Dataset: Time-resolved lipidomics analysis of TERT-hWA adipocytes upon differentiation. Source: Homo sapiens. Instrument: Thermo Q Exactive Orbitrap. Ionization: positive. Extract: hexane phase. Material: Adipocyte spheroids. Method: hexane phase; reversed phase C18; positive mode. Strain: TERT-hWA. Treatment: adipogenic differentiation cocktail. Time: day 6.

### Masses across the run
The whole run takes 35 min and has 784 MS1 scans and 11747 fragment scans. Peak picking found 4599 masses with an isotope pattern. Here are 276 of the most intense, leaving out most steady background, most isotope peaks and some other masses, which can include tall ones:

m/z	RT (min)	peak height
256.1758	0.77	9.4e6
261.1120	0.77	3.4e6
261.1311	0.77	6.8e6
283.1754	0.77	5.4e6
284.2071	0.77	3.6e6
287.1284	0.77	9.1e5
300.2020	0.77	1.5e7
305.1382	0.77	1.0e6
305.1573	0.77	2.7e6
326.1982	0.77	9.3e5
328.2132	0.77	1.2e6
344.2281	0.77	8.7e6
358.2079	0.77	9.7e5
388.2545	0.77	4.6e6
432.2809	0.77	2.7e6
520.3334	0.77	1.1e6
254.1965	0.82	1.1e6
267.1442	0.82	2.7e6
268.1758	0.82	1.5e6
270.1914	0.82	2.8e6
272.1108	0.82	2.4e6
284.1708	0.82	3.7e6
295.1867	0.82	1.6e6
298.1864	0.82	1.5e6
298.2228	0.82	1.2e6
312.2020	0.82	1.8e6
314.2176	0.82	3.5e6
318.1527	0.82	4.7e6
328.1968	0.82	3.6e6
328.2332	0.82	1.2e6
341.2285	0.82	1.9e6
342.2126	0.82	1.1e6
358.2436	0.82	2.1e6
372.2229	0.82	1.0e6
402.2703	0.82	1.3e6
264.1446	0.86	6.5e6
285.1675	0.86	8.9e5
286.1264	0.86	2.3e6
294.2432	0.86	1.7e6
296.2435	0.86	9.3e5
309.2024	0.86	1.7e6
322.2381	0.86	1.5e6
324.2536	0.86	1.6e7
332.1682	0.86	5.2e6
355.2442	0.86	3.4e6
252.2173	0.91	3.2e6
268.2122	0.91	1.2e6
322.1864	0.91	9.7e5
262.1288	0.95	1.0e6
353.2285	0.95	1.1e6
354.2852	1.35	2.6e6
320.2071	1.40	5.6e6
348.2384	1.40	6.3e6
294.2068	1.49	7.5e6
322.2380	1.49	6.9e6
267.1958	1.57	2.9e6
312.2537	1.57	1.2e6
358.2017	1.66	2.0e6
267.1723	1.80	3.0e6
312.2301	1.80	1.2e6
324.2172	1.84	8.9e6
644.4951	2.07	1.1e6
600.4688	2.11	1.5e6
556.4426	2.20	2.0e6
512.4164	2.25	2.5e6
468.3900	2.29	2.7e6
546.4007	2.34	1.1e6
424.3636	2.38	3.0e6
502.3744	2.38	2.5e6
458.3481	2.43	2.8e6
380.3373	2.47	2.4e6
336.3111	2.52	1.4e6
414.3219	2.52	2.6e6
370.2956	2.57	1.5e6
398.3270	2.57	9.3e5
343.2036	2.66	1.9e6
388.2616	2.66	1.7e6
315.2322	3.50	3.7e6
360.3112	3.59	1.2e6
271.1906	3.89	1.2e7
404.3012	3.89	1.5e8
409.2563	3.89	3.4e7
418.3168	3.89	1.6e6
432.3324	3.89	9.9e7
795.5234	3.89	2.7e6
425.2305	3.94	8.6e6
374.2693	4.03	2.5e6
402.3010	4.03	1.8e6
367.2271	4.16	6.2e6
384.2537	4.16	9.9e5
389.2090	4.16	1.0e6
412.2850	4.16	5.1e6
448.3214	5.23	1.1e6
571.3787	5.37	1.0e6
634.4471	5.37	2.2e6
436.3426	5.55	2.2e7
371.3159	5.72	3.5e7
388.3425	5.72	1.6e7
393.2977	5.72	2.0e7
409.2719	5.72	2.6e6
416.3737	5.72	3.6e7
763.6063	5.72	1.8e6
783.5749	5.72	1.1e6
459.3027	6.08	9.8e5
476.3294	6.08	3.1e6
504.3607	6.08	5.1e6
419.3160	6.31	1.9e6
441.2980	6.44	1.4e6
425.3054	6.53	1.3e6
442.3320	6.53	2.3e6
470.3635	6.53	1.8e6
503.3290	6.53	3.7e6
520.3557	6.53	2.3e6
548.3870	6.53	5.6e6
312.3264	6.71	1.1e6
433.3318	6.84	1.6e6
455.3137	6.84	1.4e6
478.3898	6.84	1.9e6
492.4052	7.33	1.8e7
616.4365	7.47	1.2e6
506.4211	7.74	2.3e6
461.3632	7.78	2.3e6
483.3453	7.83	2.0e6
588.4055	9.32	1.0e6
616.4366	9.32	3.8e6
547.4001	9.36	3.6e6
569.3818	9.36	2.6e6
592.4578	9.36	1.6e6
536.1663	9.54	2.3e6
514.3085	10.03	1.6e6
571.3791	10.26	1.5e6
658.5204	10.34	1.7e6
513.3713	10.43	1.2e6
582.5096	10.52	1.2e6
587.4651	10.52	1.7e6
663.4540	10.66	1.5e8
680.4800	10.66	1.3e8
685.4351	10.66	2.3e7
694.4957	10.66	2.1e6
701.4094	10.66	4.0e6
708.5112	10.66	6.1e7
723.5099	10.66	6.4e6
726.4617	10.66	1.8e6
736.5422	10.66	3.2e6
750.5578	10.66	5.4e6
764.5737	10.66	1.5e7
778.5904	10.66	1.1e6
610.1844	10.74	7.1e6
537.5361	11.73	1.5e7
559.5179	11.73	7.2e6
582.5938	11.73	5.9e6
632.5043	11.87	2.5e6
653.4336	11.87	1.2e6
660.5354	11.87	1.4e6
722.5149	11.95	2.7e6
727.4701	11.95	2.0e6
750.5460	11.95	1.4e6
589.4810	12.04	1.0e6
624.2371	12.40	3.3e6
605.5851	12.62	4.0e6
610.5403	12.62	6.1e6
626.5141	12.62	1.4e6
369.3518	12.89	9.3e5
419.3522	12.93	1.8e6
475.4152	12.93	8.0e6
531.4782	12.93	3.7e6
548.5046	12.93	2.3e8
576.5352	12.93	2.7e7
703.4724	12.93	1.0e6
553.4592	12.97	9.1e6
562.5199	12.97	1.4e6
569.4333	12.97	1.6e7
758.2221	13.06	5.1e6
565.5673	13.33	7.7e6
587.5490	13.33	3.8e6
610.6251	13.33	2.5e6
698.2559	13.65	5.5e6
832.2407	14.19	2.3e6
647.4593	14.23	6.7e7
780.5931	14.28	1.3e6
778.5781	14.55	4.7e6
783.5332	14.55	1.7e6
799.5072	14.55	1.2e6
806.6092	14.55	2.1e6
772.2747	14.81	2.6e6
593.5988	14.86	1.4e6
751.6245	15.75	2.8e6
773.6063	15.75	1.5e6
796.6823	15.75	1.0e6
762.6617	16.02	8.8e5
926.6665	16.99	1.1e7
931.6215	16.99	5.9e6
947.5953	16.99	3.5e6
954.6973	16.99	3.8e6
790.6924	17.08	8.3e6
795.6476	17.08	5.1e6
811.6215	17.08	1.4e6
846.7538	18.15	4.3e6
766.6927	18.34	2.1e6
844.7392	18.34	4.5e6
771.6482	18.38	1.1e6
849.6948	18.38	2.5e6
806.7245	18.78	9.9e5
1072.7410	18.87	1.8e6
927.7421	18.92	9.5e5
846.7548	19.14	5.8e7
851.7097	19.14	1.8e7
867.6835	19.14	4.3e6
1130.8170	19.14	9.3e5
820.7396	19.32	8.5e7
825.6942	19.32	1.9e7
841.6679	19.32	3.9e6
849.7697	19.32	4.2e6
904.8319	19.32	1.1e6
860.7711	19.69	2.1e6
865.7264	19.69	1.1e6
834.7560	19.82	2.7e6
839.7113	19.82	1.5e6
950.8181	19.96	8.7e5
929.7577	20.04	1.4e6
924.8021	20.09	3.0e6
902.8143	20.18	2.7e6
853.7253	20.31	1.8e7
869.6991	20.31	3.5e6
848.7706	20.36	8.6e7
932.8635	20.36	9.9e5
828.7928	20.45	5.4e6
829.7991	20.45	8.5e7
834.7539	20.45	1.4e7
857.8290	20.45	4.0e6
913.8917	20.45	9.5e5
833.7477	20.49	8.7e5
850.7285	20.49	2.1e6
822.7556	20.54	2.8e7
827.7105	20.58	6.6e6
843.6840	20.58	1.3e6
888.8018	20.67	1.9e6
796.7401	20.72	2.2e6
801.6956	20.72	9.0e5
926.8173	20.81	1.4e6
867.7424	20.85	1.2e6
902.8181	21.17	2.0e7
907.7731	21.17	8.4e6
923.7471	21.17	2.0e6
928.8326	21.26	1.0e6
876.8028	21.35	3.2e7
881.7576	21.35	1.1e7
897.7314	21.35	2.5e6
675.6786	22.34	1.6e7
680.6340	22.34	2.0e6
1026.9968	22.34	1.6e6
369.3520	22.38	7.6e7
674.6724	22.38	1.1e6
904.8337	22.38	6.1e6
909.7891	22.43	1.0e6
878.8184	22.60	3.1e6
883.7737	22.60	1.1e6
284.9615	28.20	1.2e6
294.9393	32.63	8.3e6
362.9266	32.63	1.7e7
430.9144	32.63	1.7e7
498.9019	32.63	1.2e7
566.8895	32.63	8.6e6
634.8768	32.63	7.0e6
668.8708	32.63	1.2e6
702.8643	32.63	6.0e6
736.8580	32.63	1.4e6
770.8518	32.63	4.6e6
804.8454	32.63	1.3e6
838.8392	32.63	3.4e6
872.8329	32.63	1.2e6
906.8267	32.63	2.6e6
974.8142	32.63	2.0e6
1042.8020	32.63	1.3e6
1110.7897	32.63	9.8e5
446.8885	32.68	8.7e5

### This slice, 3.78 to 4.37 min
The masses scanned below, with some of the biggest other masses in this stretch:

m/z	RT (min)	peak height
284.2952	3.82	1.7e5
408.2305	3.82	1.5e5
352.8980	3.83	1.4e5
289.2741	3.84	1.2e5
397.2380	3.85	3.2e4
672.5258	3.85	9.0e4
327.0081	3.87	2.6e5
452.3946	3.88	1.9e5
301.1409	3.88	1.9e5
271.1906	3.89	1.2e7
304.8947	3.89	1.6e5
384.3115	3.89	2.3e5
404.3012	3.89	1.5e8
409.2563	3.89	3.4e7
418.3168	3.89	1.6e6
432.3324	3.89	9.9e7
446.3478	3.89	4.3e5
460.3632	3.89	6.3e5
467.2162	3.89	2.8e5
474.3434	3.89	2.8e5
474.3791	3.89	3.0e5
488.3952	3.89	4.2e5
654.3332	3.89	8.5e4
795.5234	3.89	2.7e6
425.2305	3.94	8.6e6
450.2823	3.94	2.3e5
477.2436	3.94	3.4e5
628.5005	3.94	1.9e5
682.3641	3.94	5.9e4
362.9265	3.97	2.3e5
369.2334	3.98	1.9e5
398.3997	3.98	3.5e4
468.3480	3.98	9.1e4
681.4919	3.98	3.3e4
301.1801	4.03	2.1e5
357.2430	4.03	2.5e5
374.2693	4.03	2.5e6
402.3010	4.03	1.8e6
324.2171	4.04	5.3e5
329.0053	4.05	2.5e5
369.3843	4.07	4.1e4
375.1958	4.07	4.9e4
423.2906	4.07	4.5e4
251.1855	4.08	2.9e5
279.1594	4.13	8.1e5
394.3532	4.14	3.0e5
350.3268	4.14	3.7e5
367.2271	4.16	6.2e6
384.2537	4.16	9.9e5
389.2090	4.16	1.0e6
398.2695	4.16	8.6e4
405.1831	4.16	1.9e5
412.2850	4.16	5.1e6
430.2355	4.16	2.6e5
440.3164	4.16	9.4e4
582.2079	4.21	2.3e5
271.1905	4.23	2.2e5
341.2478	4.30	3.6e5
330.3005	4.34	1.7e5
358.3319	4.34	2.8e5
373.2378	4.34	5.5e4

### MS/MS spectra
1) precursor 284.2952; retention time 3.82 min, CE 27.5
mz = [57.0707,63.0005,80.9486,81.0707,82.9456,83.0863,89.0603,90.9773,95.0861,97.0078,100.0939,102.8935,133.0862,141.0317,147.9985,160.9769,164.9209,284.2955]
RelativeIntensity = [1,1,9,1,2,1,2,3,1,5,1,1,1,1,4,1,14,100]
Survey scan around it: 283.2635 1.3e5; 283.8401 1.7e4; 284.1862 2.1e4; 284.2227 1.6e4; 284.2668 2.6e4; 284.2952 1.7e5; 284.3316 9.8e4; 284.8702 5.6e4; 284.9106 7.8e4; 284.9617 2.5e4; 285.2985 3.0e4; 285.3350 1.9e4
Ion formula probably C18H38NO+. The call may need more than this one scan. The spectrum may be mixed.

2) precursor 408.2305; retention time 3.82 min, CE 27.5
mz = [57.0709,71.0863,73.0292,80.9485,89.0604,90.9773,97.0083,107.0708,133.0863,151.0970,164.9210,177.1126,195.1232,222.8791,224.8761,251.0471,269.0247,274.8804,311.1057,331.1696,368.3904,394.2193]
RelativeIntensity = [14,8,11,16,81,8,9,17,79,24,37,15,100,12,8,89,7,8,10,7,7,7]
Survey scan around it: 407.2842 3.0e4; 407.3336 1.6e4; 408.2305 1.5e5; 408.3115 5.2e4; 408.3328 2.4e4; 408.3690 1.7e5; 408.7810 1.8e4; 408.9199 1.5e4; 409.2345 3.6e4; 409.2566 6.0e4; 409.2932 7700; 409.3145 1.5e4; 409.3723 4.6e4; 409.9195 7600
Fragments with one fitting formula: 151.0970 C6H15O4+, 133.0863 C6H13O3+, 107.0708 C4H11O3+, 89.0604 C4H9O2+, 73.0292 C3H5O2+, 71.0863 C5H11+. The spectrum may be mixed.

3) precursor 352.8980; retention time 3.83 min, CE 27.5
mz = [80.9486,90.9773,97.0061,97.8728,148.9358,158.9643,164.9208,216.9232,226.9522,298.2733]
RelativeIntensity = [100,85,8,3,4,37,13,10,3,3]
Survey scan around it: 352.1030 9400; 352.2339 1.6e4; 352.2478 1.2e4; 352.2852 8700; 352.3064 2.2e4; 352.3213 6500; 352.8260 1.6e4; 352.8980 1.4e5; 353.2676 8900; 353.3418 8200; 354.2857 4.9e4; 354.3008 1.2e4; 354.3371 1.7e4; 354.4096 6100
Likely inorganic or metal-containing ion.

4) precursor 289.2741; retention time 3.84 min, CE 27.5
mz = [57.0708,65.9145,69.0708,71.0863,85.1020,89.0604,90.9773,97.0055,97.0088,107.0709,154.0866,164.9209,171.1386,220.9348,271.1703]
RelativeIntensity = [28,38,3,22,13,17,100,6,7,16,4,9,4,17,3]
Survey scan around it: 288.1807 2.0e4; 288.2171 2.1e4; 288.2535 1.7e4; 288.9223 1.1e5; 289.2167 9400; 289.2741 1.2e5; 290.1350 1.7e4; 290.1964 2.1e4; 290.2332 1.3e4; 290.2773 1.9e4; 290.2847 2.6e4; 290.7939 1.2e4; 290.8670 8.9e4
Ion formula probably C17H37O3+. This scan alone may not settle the call. Much of the strong signal is not assigned to this ion. The spectrum may be mixed.

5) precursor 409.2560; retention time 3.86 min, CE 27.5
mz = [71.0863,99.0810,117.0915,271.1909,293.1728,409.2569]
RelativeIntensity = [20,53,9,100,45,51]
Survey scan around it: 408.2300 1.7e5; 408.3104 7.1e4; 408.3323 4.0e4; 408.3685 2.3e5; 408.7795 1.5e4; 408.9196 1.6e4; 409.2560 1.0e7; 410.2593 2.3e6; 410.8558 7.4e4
Likely Tricaproin (C6:0), CCCCCC(=O)OCC(COC(=O)CCCCC)OC(=O)CCCCC (C21H38O6, [M+Na]+). Class: Glycerolipids.
Peaks:
  409.2569 precursor
  293.1728 C15H26NaO4+ (C6H12O2 lost)
  271.1909 C15H27O4+ (C6H11NaO2 lost)
  117.0915 C6H13O2+
  99.0810 C6H11O+
  71.0863 C5H11+
Possible structures for C21H38O6 [M+Na]+ (probability):
  Tricaproin (C6:0), CCCCCC(=O)OCC(COC(=O)CCCCC)OC(=O)CCCCC: 0.71
  2,3-bis(2-methylpentanoyloxy)propyl 2-methylpentanoate, CCCC(C)C(=O)OCC(COC(=O)C(C)CCC)OC(=O)C(C)CCC: 0.04
  2,3-bis(2-ethylbutanoyloxy)propyl 2-ethylbutanoate, CCC(CC)C(=O)OCC(COC(=O)C(CC)CC)OC(=O)C(CC)CC: 0.04
  none of these: 0.21

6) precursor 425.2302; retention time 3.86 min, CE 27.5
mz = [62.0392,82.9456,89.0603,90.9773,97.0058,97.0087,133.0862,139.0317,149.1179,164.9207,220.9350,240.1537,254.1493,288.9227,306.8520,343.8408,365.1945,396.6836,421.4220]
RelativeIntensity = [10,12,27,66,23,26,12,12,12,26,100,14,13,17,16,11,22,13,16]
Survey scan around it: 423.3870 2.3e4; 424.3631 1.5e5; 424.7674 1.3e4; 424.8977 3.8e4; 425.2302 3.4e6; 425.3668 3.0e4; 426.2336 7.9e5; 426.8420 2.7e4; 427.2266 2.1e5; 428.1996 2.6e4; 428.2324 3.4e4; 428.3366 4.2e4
Elutes with scan 5, and together they fit one molecule, C21H38O6, as [M+Na]+ there and [M+K]+ here. So this ion is probably C21H38KO6+.

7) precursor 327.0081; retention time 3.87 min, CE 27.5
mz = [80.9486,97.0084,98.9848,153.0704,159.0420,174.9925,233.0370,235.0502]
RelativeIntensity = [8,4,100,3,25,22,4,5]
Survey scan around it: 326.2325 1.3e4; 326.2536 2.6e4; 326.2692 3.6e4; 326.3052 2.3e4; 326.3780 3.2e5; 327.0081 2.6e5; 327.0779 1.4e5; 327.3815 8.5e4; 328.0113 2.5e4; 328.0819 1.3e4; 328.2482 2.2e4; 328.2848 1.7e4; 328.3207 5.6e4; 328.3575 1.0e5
Ion formula probably C9H19Cl3O4P+.

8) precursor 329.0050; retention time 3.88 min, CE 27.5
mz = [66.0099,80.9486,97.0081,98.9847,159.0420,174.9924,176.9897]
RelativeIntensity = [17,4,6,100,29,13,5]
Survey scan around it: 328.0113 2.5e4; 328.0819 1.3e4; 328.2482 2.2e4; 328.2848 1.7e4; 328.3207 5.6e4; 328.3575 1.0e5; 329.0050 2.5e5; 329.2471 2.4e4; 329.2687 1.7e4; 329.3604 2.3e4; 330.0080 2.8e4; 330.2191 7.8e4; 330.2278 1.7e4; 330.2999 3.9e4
Ion formula probably C9H19Cl3O4P+. The selected precursor is its M+2 isotope peak.

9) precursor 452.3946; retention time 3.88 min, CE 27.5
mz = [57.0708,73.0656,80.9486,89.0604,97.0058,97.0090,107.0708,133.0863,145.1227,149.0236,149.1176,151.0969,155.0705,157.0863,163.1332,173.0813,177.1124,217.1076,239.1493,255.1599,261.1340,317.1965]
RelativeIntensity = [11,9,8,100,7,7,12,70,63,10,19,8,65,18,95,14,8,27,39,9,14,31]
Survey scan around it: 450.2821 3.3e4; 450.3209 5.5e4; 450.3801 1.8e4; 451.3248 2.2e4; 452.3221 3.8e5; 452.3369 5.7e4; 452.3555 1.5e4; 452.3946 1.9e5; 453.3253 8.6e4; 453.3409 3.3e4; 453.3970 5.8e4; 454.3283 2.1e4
Ion C24H54NO6+, likely [M+NH4]+ of C24H50O6; structure open. The spectrum may be mixed.
Peaks:
  239.1493 C10H23O6+
  173.0813 C8H13O4+
  163.1332 C8H19O3+
  157.0863 C8H13O3+
  155.0705 C8H11O3+
  151.0969 C6H15O4+
  149.1176 C7H17O3+
  145.1227 C8H17O2+
  107.0708 C4H11O3+
  73.0656 C4H9O+
  57.0708 C4H9+
Possible structures for C24H50O6 [M+NH4]+ (probability):
  CCCCCCCCCCCCCCOCCOCCOCCOCCOCCO: 0.19
  CCCCCCCCCCOCCOCCOCCOCCOCCOCCCC: 0.09
  none of these: 0.72

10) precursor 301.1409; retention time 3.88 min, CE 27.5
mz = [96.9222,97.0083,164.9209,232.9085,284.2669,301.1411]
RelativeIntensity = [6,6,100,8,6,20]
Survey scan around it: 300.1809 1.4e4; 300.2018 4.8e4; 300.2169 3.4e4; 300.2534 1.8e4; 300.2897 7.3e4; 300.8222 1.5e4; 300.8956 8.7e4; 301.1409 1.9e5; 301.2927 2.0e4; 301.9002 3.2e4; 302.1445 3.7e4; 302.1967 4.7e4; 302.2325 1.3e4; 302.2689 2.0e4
The ion is C16H22NaO4+. This ion alone may not settle the call. Much of the strong signal is not assigned to this ion.

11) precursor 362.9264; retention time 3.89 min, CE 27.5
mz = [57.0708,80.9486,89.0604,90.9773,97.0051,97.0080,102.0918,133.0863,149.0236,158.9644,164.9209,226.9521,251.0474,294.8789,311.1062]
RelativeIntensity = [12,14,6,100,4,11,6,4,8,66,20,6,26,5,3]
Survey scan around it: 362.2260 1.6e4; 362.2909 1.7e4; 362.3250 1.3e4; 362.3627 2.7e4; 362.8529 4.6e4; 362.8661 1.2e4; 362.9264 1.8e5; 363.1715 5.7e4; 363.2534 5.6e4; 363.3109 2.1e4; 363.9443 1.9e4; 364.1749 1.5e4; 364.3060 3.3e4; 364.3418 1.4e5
Likely salt cluster ion. The spectrum may be mixed.

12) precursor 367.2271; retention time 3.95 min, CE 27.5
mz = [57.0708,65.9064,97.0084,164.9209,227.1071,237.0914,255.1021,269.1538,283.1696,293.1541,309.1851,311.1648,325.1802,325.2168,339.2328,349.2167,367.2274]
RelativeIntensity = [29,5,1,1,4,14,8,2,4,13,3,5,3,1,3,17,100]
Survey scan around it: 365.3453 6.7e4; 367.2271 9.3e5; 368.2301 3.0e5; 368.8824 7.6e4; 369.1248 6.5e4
The ion is C24H31O3+.
Peaks:
  367.2274 precursor
  349.2167 C24H29O2+ (H2O lost)
  339.2328 C23H31O2+ (CO lost)
  325.1802 C21H25O3+ (C3H6 lost)
  311.1648 C20H23O3+ (C4H8 lost)
  293.1541 C20H21O2+ (C4H10O lost)
  283.1696 C19H23O2+ (C5H8O lost)
  255.1021 C16H15O3+ (C8H16 lost)
  237.0914 C16H13O2+ (C8H18O lost)
  227.1071 C15H15O2+ (C9H16O lost)
  57.0708 C4H9+

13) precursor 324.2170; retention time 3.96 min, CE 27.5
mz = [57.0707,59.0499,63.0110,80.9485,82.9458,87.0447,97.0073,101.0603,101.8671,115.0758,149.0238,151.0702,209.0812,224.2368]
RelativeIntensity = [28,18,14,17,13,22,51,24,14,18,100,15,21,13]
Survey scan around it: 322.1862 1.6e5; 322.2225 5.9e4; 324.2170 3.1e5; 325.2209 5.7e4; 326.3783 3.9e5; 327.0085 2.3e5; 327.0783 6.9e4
The ion is C18H30NO4+.
Peaks:
  209.0812 C11H13O4+ (C7H17N lost)
  149.0238 C8H5O3+
  115.0758 C6H11O2+
  101.0603 C5H9O2+
  87.0447 C4H7O2+
  59.0499 C3H7O+
  57.0707 C4H9+
Possible structures for C18H26O4 [M+NH4]+ (probability):
  2-O-heptyl 1-O-propyl benzene-1,2-dicarboxylate, CCCCCCCOC(=O)c1ccccc1C(=O)OCCC: 0.11
  4-O-heptyl 1-O-propyl benzene-1,4-dicarboxylate, CCCCCCCOC(=O)c1ccc(C(=O)OCCC)cc1: 0.05
  CCCOC(=O)c1ccccc1C(=O)OC(C(C)C)C(C)C: 0.04
  none of these: 0.80

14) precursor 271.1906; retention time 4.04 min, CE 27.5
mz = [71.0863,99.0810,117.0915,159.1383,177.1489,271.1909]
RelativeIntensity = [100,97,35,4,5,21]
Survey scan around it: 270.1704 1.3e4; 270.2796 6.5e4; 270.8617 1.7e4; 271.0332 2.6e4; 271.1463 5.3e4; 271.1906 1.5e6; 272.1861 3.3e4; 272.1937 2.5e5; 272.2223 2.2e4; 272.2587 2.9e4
Elutes with scan 5, whose fragments include this mass, so it may be a piece formed before the scan. Going by this scan only: The ion is C15H27O4+.
Peaks:
  271.1909 precursor
  177.1489 C9H21O3+ (C6H6O lost)
  159.1383 C9H19O2+ (C6H8O2 lost)
  117.0915 C6H13O2+ (C9H14O2 lost)
  99.0810 C6H11O+ (C9H16O3 lost)
  71.0863 C5H11+

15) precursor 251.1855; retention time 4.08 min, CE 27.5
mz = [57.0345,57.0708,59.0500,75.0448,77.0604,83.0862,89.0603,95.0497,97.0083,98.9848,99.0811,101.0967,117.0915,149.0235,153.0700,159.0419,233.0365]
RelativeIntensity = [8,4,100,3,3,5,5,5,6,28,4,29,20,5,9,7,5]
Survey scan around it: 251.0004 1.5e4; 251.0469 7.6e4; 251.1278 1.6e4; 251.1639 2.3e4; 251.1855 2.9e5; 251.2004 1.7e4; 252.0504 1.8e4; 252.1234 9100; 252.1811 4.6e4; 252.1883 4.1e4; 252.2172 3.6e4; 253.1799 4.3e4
Ion C12H27O5+, likely [M+H]+ of C12H26O5; structure open.
Peaks:
  117.0915 C6H13O2+ (C6H14O3 lost)
  101.0967 C6H13O+ (C6H14O4 lost)
  95.0497 C6H7O+
  89.0603 C4H9O2+ (C8H18O3 lost)
  83.0862 C6H11+
  59.0500 C3H7O+ (C9H20O4 lost)
  57.0345 C3H5O+
Possible structures for C12H26O5 [M+H]+ (probability):
  Tetrapropylene glycol, CC(O)COC(C)COC(C)COC(C)CO: 0.31
  1-[2-[2-(2-hydroxypropoxy)propoxy]propoxy]propan-2-ol, CC(O)COCC(C)OCC(C)OCC(C)O: 0.06
  3-[3-[3-(3-hydroxypropoxy)propoxy]propoxy]propan-1-ol, OCCCOCCCOCCCOCCCO: 0.05
  CC(O)COC(C)COCC(C)OCC(C)O: 0.03
  none of these: 0.55

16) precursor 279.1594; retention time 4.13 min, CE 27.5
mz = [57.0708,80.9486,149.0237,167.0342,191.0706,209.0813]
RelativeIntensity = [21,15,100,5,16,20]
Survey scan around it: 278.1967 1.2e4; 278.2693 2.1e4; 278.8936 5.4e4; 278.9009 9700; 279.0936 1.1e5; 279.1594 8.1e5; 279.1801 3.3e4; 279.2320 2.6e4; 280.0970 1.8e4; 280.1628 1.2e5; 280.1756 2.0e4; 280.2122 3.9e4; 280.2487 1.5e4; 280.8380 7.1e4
Ion C16H23O4+, likely [M+H]+ of C16H22O4; structure open.
Peaks:
  209.0813 C11H13O4+ (C5H10 lost)
  191.0706 C11H11O3+ (C5H12O lost)
  167.0342 C8H7O4+ (C8H16 lost)
  149.0237 C8H5O3+ (C8H18O lost)
  57.0708 C4H9+
Possible structures for C16H22O4 [M+H]+ (probability):
  2-O-pentan-2-yl 1-O-propyl benzene-1,2-dicarboxylate, CCCOC(=O)c1ccccc1C(=O)OC(C)CCC: 0.06
  Dibutyl phthalate, CCCCOC(=O)c1ccccc1C(=O)OCCCC: 0.04
  Diisobutyl phthalate, CC(C)COC(=O)c1ccccc1C(=O)OCC(C)C: 0.03
  none of these: 0.87

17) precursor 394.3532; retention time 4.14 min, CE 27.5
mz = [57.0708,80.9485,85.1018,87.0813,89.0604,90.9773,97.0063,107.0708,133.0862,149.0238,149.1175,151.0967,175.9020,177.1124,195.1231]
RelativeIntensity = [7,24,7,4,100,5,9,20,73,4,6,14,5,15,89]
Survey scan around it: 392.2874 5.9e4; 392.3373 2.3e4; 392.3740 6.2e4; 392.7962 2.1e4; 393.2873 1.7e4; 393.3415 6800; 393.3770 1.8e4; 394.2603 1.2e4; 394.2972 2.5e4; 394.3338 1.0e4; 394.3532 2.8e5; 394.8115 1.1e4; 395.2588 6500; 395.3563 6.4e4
Ion C21H48NO5+, likely [M+NH4]+ of C21H44O5; structure open.
Peaks:
  195.1231 C8H19O5+ (C13H29N lost)
  151.0967 C6H15O4+
  149.1175 C7H17O3+
  107.0708 C4H11O3+
  87.0813 C5H11O+
  85.1018 C6H13+
  57.0708 C4H9+
Possible structures for C21H44O5 [M+NH4]+ (probability):
  2-[2-[2-(2-tridecoxyethoxy)ethoxy]ethoxy]ethanol, CCCCCCCCCCCCCOCCOCCOCCOCCO: 0.13
  2-[2-[2-(2-tridecan-7-yloxyethoxy)ethoxy]ethoxy]ethanol, CCCCCCC(CCCCCC)OCCOCCOCCOCCO: 0.06
  CCCCCCCCCCCC(C)OCCOCCOCCOCCO (in silico): 0.04
  none of these: 0.77

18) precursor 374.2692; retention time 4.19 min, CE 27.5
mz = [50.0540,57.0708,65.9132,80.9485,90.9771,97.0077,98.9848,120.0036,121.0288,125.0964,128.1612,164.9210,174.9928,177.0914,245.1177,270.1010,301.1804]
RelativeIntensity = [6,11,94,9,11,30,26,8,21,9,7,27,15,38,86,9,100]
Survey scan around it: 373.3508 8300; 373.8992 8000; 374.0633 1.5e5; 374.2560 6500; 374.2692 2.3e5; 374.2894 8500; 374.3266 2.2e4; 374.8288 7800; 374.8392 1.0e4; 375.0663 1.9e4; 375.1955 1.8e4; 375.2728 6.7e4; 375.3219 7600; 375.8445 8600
The ion is C23H36NO3+.
Peaks:
  301.1804 C19H25O3+ (C4H11N lost)
  245.1177 C15H17O3+ (C8H19N lost)
  177.0914 C11H13O2+ (C12H23NO lost)
  125.0964 C8H13O+
  121.0288 C7H5O2+
  57.0708 C4H9+

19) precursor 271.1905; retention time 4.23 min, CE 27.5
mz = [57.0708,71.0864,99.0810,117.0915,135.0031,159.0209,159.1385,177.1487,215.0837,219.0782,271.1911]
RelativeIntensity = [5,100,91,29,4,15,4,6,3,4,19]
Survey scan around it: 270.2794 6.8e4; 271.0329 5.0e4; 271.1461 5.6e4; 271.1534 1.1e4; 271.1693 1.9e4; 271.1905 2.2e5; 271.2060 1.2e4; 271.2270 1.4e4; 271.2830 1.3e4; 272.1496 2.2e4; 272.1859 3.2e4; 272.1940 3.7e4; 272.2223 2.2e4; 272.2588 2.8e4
The ion is C15H27O4+.
Peaks:
  271.1911 precursor
  177.1487 C9H21O3+ (C6H6O lost)
  117.0915 C6H13O2+ (C9H14O2 lost)
  99.0810 C6H11O+ (C9H16O3 lost)
  71.0864 C5H11+
  57.0708 C4H9+
Possible structures (probability):
  2,3-dihexanoyl-glycerol, CCCCCC(=O)OCC(CO)OC(=O)CCCCC as [M+H-H2O]+: 0.12
  3-hexanoyloxyprop-2-enyl hexanoate, CCCCCC(=O)OC=CCOC(=O)CCCCC as [M+H]+: 0.09
  none of these: 0.79

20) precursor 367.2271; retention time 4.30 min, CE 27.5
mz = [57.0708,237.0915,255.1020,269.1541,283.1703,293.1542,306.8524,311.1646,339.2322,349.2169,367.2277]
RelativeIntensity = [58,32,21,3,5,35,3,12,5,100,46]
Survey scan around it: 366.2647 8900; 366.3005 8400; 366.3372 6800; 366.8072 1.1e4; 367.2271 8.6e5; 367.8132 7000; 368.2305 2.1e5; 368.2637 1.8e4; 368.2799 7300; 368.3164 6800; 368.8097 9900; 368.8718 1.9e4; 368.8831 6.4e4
The ion is C24H31O3+.
Peaks:
  367.2277 precursor
  349.2169 C24H29O2+ (H2O lost)
  339.2322 C23H31O2+ (CO lost)
  311.1646 C20H23O3+ (C4H8 lost)
  293.1542 C20H21O2+ (C4H10O lost)
  283.1703 C19H23O2+ (C5H8O lost)
  255.1020 C16H15O3+ (C8H16 lost)
  237.0915 C16H13O2+ (C8H18O lost)
  57.0708 C4H9+

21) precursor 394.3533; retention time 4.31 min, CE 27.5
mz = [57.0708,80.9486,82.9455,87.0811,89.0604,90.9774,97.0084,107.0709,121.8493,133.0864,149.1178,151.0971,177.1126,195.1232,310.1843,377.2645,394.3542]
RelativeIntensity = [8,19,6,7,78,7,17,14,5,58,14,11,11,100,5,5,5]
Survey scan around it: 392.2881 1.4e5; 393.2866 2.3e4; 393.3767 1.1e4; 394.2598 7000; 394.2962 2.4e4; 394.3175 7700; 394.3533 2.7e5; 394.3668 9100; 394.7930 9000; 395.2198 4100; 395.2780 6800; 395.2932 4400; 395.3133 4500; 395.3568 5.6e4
Ion C21H48NO5+, likely [M+NH4]+ of C21H44O5; structure open.
Peaks:
  394.3542 precursor
  195.1232 C8H19O5+ (C13H29N lost)
  151.0971 C6H15O4+
  149.1178 C7H17O3+
  107.0709 C4H11O3+
  87.0811 C5H11O+
  57.0708 C4H9+
Possible structures for C21H44O5 [M+NH4]+ (probability):
  2-[2-[2-(2-tridecoxyethoxy)ethoxy]ethoxy]ethanol, CCCCCCCCCCCCCOCCOCCOCCOCCO: 0.13
  2-[2-[2-(2-tridecan-7-yloxyethoxy)ethoxy]ethoxy]ethanol, CCCCCCC(CCCCCC)OCCOCCOCCOCCO: 0.06
  CCCCCCCCCCCC(C)OCCOCCOCCOCCO (in silico): 0.04
  none of these: 0.77

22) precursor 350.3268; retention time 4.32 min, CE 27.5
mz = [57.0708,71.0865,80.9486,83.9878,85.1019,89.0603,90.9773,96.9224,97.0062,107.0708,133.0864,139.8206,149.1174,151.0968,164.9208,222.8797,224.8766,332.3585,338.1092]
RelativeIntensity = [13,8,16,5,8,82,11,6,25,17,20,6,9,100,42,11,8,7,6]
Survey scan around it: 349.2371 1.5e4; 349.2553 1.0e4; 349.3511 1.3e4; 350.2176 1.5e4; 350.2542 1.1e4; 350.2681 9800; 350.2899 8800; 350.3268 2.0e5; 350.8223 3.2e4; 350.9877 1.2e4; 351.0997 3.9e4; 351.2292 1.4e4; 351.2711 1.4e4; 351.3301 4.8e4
Ion C19H44NO4+, likely [M+NH4]+ of C19H40O4; structure open.
Peaks:
  151.0968 C6H15O4+ (C13H29N lost)
  149.1174 C7H17O3+
  107.0708 C4H11O3+
  85.1019 C6H13+
  71.0865 C5H11+
  57.0708 C4H9+
Possible structures for C19H40O4 [M+NH4]+ (probability):
  2-[2-(2-tridecoxyethoxy)ethoxy]ethanol, CCCCCCCCCCCCCOCCOCCOCCO: 0.49
  2-[2-(2-tridecan-2-yloxyethoxy)ethoxy]ethanol, CCCCCCCCCCCC(C)OCCOCCOCCO: 0.05
  none of these: 0.46

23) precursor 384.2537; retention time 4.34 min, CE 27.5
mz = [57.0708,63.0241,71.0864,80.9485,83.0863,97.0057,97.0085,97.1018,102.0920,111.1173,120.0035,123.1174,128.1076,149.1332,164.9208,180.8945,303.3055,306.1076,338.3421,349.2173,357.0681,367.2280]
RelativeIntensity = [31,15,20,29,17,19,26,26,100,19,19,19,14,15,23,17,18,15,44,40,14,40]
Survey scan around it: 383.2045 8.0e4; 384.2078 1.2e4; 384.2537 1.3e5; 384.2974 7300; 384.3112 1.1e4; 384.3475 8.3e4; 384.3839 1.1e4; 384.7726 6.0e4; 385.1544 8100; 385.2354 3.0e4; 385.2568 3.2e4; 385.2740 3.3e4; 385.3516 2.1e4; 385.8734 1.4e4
This mass peaks at the same time as that of scan 12, and the two masses fit one molecule, C24H30O3, as [M+H]+ there and [M+NH4]+ here. So this ion is probably C24H34NO3+.
Peaks:
  367.2280 C24H31O3+ (NH3 lost)
  349.2173 C24H29O2+ (H2O + NH3 lost)
  149.1332 C11H17+
  123.1174 C9H15+
  111.1173 C8H15+
  97.1018 C7H13+
  83.0863 C6H11+
  71.0864 C5H11+
  63.0241 C5H3+
  57.0708 C4H9+

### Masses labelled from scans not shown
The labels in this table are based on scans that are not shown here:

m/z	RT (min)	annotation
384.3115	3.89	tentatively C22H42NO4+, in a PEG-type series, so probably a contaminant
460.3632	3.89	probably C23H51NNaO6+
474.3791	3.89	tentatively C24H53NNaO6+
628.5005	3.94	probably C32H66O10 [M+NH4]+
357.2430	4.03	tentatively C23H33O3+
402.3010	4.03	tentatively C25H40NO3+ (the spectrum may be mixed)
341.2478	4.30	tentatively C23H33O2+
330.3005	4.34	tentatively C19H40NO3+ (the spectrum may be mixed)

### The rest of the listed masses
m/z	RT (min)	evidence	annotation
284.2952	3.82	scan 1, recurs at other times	tentatively C18H38NO+ (the spectrum may be mixed) (perhaps background, or a peak's tail)
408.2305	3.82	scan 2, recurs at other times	not assigned (perhaps background, or a peak's tail)
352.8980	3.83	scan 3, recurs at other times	probably an inorganic or metal-containing ion (perhaps background, or a peak's tail)
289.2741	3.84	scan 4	tentatively C17H37O3+ (the spectrum may be mixed)
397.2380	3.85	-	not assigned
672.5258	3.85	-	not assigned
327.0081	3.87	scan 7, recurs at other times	tentatively C9H19Cl3O4P+ (perhaps background, or a peak's tail)
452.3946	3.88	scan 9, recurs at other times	probably C24H50O6 [M+NH4]+ (the spectrum may be mixed) (perhaps background, or a peak's tail)
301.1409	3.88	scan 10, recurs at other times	probably C16H22NaO4+ (the spectrum may be mixed) (perhaps background, or a peak's tail)
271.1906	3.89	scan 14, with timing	C15H27O4+, probably an in-source fragment of the molecule that gives 409.2563 (likely Tricaproin (C6:0)), often an added standard
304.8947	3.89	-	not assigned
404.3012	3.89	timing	probably [M+NH4]+ of the molecule that gives 409.2563 (likely Tricaproin (C6:0)), often an added standard
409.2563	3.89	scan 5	likely Tricaproin (C6:0), C21H38O6 [M+Na]+, often an added standard
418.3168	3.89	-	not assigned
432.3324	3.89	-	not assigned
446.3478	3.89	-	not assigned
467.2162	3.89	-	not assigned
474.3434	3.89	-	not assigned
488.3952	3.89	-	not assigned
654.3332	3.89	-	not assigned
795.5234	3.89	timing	probably [2M+Na]+ of the molecule that gives 409.2563 (likely Tricaproin (C6:0)), often an added standard
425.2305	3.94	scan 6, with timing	probably [M+K]+ of the molecule that gives 409.2563 (likely Tricaproin (C6:0)), often an added standard
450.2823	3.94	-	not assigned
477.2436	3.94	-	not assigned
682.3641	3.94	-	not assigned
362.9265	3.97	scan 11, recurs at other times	probably a salt cluster ion (perhaps background, or a peak's tail)
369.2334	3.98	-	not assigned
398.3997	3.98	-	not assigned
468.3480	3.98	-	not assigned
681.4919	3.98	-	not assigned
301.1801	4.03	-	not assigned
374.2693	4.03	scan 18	C23H36NO3+
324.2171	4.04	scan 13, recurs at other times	C18H30NO4+ (perhaps background, or a peak's tail)
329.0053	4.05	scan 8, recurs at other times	perhaps an isotope peak of C9H19Cl3O4P+ (perhaps background, or a peak's tail)
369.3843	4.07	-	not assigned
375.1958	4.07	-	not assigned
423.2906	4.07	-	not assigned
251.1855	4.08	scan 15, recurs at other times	probably C12H26O5 [M+H]+ (perhaps background, or a peak's tail)
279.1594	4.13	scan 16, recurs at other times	probably C16H22O4 [M+H]+ (perhaps background, or a peak's tail)
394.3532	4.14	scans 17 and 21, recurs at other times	probably C21H44O5 [M+NH4]+ (perhaps background, or a peak's tail)
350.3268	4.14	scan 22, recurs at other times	probably C19H40O4 [M+NH4]+ (perhaps background, or a peak's tail)
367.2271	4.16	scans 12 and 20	C24H31O3+, which with 389.2090, 384.2537 and 405.1831 fits [M+H]+ of C24H30O3
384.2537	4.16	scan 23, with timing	probably [M+NH4]+ of the molecule that gives 367.2271 (C24H30O3)
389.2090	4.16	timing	probably [M+Na]+ of the molecule that gives 367.2271 (C24H30O3)
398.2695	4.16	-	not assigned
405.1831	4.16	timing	probably [M+K]+ of the molecule that gives 367.2271 (C24H30O3)
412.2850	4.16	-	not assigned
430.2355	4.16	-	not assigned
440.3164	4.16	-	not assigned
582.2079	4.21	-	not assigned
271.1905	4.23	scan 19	C15H27O4+
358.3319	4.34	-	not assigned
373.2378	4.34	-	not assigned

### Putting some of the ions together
- At 3.89 min, 5 masses probably come from one molecule, likely Tricaproin (C6:0) (C21H38O6), often an added standard: 409.2563 [M+Na]+, 404.3012 [M+NH4]+, 425.2305 [M+K]+, 795.5234 [2M+Na]+ and 271.1906 fragment.
- At 4.16 min, 4 masses probably come from one molecule, C24H30O3: 367.2271 [M+H]+, 389.2090 [M+Na]+, 384.2537 [M+NH4]+ and 405.1831 [M+K]+.